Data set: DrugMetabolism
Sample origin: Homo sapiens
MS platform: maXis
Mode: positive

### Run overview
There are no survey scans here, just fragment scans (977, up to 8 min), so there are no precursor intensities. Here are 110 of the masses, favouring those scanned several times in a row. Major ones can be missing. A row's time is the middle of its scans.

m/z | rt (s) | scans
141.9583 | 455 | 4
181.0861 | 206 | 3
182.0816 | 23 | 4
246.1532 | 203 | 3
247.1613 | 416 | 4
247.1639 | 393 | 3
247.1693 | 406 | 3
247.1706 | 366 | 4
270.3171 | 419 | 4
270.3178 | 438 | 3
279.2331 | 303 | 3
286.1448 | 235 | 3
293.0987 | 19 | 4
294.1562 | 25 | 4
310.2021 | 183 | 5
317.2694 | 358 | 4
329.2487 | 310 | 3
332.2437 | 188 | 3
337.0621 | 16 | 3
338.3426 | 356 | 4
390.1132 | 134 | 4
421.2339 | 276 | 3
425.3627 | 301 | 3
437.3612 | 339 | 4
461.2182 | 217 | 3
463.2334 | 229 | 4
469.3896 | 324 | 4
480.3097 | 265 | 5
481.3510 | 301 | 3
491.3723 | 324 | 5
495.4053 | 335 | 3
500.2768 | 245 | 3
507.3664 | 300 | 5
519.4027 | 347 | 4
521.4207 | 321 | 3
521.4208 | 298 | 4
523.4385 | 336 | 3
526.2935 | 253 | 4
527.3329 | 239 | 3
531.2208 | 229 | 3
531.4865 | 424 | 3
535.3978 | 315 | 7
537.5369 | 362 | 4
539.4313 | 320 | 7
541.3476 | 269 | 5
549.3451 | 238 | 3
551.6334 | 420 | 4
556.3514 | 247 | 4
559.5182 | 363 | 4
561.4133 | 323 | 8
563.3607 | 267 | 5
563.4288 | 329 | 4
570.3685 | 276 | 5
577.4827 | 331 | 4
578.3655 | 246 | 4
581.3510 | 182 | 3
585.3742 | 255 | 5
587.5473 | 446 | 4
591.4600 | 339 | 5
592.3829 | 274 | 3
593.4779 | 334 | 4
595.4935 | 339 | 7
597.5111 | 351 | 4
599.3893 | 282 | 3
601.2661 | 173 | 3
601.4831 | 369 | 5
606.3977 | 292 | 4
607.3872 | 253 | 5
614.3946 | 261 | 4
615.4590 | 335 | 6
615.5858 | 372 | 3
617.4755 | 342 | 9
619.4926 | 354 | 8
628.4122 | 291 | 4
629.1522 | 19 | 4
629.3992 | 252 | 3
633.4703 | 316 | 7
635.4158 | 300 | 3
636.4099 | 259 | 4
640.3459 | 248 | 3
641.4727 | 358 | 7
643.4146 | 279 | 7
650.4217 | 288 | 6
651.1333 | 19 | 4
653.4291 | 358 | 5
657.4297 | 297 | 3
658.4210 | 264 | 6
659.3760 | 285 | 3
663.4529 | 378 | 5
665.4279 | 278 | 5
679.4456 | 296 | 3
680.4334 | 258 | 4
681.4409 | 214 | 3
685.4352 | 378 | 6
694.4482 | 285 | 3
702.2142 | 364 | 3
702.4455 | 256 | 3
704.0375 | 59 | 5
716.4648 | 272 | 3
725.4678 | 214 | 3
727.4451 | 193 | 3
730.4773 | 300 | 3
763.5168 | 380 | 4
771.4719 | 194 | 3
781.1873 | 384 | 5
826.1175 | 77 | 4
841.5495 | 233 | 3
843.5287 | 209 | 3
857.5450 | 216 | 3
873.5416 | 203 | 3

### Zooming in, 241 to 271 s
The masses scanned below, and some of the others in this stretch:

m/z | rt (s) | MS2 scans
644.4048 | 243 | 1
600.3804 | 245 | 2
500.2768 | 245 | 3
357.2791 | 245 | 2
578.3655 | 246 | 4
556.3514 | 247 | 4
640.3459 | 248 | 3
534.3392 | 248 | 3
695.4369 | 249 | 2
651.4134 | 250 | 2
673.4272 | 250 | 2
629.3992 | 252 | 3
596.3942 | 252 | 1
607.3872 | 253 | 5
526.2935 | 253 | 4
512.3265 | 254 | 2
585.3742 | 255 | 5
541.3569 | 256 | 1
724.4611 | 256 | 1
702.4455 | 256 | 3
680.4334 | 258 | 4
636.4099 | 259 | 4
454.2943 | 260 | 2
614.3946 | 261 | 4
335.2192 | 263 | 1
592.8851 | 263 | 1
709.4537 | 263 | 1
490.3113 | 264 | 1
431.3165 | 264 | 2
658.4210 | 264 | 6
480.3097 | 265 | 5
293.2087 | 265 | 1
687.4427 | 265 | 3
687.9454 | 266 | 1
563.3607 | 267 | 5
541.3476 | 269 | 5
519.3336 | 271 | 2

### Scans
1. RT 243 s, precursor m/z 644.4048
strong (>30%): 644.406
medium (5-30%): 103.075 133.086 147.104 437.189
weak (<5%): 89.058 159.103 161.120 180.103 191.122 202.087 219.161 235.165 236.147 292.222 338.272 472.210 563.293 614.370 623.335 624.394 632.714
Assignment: Neutral losses: HF to 624.394. By mass alone: 89.058 C4H9O2+. Commonly read as 89.058 (polyethylene glycol unit), though other structures fit.

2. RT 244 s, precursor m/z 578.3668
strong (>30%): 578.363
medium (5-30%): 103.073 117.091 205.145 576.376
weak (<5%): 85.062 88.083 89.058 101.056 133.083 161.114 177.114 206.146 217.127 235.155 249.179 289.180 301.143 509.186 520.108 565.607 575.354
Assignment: By mass alone: 89.058 C4H9O2+. Commonly read as 89.058 (polyethylene glycol unit), though other structures fit.

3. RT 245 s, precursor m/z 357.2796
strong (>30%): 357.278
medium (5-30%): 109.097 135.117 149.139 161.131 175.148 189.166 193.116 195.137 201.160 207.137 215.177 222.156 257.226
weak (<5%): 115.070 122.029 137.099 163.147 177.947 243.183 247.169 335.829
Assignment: Best ion formula, uncertain: C24H37O2+.

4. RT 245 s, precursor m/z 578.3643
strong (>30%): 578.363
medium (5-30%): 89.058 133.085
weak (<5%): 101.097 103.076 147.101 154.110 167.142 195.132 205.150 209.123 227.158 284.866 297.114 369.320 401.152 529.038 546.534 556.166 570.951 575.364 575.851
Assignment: By mass alone: 89.058 C4H9O2+. Commonly read as 89.058 (polyethylene glycol unit), though other structures fit.

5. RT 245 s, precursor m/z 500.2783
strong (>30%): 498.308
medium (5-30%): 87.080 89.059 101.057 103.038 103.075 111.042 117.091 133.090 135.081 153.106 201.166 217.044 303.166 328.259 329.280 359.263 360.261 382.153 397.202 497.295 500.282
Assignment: Best ion formula, uncertain: C23H44NNaO7P+. This scan alone may not settle the call.

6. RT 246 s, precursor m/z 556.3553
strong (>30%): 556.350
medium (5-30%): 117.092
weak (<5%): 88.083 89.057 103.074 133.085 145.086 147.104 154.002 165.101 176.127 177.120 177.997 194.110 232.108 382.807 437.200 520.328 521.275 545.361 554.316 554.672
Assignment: By mass alone: 117.092 C6H13O2+.

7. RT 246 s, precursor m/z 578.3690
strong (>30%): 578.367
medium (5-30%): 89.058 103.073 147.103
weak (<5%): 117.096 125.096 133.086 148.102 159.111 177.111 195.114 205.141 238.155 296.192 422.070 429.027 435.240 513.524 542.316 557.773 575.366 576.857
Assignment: Best ion formula, uncertain: C25H56NO13+. This spectrum alone may not be enough to confirm it.

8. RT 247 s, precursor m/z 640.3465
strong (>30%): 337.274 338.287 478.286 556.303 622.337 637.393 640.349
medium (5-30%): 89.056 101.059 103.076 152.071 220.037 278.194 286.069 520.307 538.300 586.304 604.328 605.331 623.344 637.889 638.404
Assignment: C29H55NO12P+; most likely C29H54NO12P as [M+H]+. No structure assigned. Estimated probability 0.86. Likely class: Glycerophospholipids. This scan alone may not settle the call.
Structure candidates for C29H54NO12P [M+H]+, most likely first: 36% CCCCCC=CCC=CCCCCCCCC(=O)OCC(O)COP(=O)(O)OCCNCC1(O)OCC(O)C(O)C1O; 22% CCCCCC=CCC=CCCCCCCCC(=O)OC(CO)COP(=O)(O)OCCNCC1(O)OCC(O)C(O)C1O; 5% Hexosyl LPE 18:2, CCCCCC=CCC=CCCCCCCCC(=O)OC(CO)COP(=O)(O)OCCNC1OC(CO)C(O)C(O)C1O; 37% none of these
Peaks: 101.059 C5H9O2+; 103.076 C5H11O2+; 152.071 C8H10NO2+; 278.194 C13H28NO5+; 337.274 C21H37O3+; 478.286 C23H45NO7P+ (loss of C6H10O5); 556.303 C28H47NO8P+; 622.337 C29H53NO11P+ (loss of H2O); 640.349 precursor

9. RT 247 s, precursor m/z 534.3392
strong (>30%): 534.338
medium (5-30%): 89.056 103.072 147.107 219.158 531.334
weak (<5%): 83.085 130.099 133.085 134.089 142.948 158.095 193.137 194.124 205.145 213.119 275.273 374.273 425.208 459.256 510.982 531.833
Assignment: By mass alone: 83.085 C6H11+.

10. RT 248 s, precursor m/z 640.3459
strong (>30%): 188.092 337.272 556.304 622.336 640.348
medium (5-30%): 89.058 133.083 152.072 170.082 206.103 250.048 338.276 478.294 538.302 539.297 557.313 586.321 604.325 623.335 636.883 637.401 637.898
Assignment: C29H55NO12P+; most likely C29H54NO12P as [M+H]+. No structure assigned. Estimated probability 0.86. Likely class: Glycerophospholipids. This scan alone may not settle the call.
Structure candidates for C29H54NO12P [M+H]+, most likely first: 36% CCCCCC=CCC=CCCCCCCCC(=O)OCC(O)COP(=O)(O)OCCNCC1(O)OCC(O)C(O)C1O; 22% CCCCCC=CCC=CCCCCCCCC(=O)OC(CO)COP(=O)(O)OCCNCC1(O)OCC(O)C(O)C1O; 5% Hexosyl LPE 18:2, CCCCCC=CCC=CCCCCCCCC(=O)OC(CO)COP(=O)(O)OCCNC1OC(CO)C(O)C(O)C1O; 37% none of these
Peaks: 89.058 C4H9O2+; 152.072 C8H10NO2+; 170.082 C8H12NO3+; 188.092 C8H14NO4+; 206.103 C8H16NO5+; 337.272 C21H37O3+; 478.294 C23H45NO7P+ (loss of C6H10O5); 539.297 C25H48O10P+ (loss of C4H7NO2); 604.325 C29H51NO10P+ (loss of 2 H2O); 622.336 C29H53NO11P+ (loss of H2O); 640.348 precursor

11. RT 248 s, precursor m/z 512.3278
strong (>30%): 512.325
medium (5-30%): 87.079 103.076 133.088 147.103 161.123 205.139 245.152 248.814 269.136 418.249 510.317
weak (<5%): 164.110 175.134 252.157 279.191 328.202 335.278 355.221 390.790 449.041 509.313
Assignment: By mass alone: 103.076 C5H11O2+.

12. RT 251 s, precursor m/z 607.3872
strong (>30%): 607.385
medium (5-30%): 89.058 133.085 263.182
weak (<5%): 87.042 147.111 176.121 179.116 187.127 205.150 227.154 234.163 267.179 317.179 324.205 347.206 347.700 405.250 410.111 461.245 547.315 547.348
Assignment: By mass alone: 89.058 C4H9O2+, 87.042 C4H7O2+. Commonly read as 89.058 (polyethylene glycol unit), though other structures fit.

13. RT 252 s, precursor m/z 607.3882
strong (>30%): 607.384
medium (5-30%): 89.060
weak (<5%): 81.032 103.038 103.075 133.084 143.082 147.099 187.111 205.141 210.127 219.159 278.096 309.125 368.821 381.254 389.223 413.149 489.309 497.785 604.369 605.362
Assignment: By mass alone: 103.038 C4H7O3+, 89.060 C4H9O2+. Commonly read as 89.060 (polyethylene glycol unit), though other structures fit.

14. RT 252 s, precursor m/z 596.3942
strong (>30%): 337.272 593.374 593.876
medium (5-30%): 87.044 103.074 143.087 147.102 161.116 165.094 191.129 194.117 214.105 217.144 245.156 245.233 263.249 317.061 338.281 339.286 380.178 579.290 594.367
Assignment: By mass alone: 87.044 C4H7O2+.

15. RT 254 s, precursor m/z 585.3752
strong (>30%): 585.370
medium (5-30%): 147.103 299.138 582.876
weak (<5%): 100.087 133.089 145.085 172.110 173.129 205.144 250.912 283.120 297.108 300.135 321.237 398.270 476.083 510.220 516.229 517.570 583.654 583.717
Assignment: Unassigned.

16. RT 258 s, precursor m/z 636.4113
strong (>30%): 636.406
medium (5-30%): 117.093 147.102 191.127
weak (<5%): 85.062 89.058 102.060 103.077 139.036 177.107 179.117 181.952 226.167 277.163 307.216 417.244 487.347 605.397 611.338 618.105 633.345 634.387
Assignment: By mass alone: 89.058 C4H9O2+. Commonly read as 89.058 (polyethylene glycol unit), though other structures fit.

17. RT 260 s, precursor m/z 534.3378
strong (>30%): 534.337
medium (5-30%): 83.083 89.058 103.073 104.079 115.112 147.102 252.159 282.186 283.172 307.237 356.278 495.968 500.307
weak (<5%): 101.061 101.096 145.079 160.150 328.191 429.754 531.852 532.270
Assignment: By mass alone: 115.112 C7H15O+, 89.058 C4H9O2+. Commonly read as 89.058 (polyethylene glycol unit), though other structures fit.

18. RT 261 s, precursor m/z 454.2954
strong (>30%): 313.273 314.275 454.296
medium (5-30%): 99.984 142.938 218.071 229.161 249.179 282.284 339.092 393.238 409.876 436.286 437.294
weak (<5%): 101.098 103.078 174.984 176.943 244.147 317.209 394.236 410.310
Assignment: Ion formula C21H45NO7P+; adduct and structure open. Estimated probability 0.95. Likely class: Glycerophospholipids. This scan alone may not settle the call.
Peaks: 313.273 C19H37O3+ (loss of C2H8NO4P); 317.209 C20H29O3+; 393.238 C19H38O6P+ (loss of C2H7NO); 394.236 C18H37NO6P+ (loss of C3H8O)

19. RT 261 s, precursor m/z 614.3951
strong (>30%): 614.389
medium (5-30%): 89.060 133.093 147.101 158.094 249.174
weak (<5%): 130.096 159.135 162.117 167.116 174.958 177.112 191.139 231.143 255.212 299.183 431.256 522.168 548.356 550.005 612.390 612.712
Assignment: By mass alone: 89.060 C4H9O2+. Commonly read as 89.060 (polyethylene glycol unit), though other structures fit.

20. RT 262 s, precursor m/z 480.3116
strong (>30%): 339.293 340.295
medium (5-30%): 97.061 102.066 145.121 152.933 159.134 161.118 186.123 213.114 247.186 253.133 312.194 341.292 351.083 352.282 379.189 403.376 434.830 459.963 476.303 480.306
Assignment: Best ion formula, uncertain: C23H47NO7P+.

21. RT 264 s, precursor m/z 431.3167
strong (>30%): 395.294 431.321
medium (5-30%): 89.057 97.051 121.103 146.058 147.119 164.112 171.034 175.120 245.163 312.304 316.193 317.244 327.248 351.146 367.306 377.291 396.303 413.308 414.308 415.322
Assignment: Neutral losses: H2O to 413.308, 2 H2O to 395.294.

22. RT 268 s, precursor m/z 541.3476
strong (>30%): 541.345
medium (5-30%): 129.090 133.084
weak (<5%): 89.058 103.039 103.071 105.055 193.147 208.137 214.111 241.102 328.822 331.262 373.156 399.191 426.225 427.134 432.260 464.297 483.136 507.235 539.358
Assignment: By mass alone: 103.039 C4H7O3+, 89.058 C4H9O2+. Commonly read as 89.058 (polyethylene glycol unit), though other structures fit.

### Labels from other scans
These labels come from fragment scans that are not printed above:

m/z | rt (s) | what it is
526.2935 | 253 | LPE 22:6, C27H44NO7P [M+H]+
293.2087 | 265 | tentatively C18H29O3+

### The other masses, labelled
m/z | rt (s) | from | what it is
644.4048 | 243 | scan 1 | unknown
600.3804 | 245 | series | probably a PEG-type polymer or detergent, one of a series 44.026 Da apart in neutral mass
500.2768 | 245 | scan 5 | tentatively C23H44NNaO7P+
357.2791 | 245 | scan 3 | tentatively C24H37O2+
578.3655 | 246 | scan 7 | tentatively C25H56NO13+, in a PEG-type series, so probably a contaminant
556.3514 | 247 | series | probably a PEG-type polymer or detergent, one of a series 44.026 Da apart in neutral mass
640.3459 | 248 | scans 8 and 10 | probably C29H54NO12P [M+H]+
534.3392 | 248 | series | probably a PEG-type polymer or detergent, one of a series 44.026 Da apart in neutral mass
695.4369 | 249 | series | probably a PEG-type polymer or detergent, one of a series 44.026 Da apart in neutral mass
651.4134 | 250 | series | probably a PEG-type polymer or detergent, one of a series 44.026 Da apart in neutral mass
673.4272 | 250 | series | probably a PEG-type polymer or detergent, one of a series 44.026 Da apart in neutral mass
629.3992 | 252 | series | probably a PEG-type polymer or detergent, one of a series 44.026 Da apart in neutral mass
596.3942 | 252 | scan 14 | unknown
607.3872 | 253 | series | probably a PEG-type polymer or detergent, one of a series 44.026 Da apart in neutral mass
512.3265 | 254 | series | probably a PEG-type polymer or detergent, one of a series 44.026 Da apart in neutral mass
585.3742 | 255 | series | probably a PEG-type polymer or detergent, one of a series 44.026 Da apart in neutral mass
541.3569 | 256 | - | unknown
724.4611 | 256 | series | probably a PEG-type polymer or detergent, one of a series 44.026 Da apart in neutral mass
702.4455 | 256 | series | probably a PEG-type polymer or detergent, one of a series 44.026 Da apart in neutral mass
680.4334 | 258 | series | probably a PEG-type polymer or detergent, one of a series 44.026 Da apart in neutral mass
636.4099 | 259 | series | probably a PEG-type polymer or detergent, one of a series 44.026 Da apart in neutral mass
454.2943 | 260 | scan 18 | probably C21H45NO7P+
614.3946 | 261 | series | probably a PEG-type polymer or detergent, one of a series 44.026 Da apart in neutral mass
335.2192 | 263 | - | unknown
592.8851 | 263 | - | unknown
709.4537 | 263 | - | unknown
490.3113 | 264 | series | probably a PEG-type polymer or detergent, one of a series 44.026 Da apart in neutral mass
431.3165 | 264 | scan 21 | unknown
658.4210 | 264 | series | probably a PEG-type polymer or detergent, one of a series 44.026 Da apart in neutral mass
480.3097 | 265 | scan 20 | tentatively C23H47NO7P+
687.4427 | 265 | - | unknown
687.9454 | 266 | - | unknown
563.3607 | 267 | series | probably a PEG-type polymer or detergent, one of a series 44.026 Da apart in neutral mass
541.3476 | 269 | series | probably a PEG-type polymer or detergent, one of a series 44.026 Da apart in neutral mass
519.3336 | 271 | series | probably a PEG-type polymer or detergent, one of a series 44.026 Da apart in neutral mass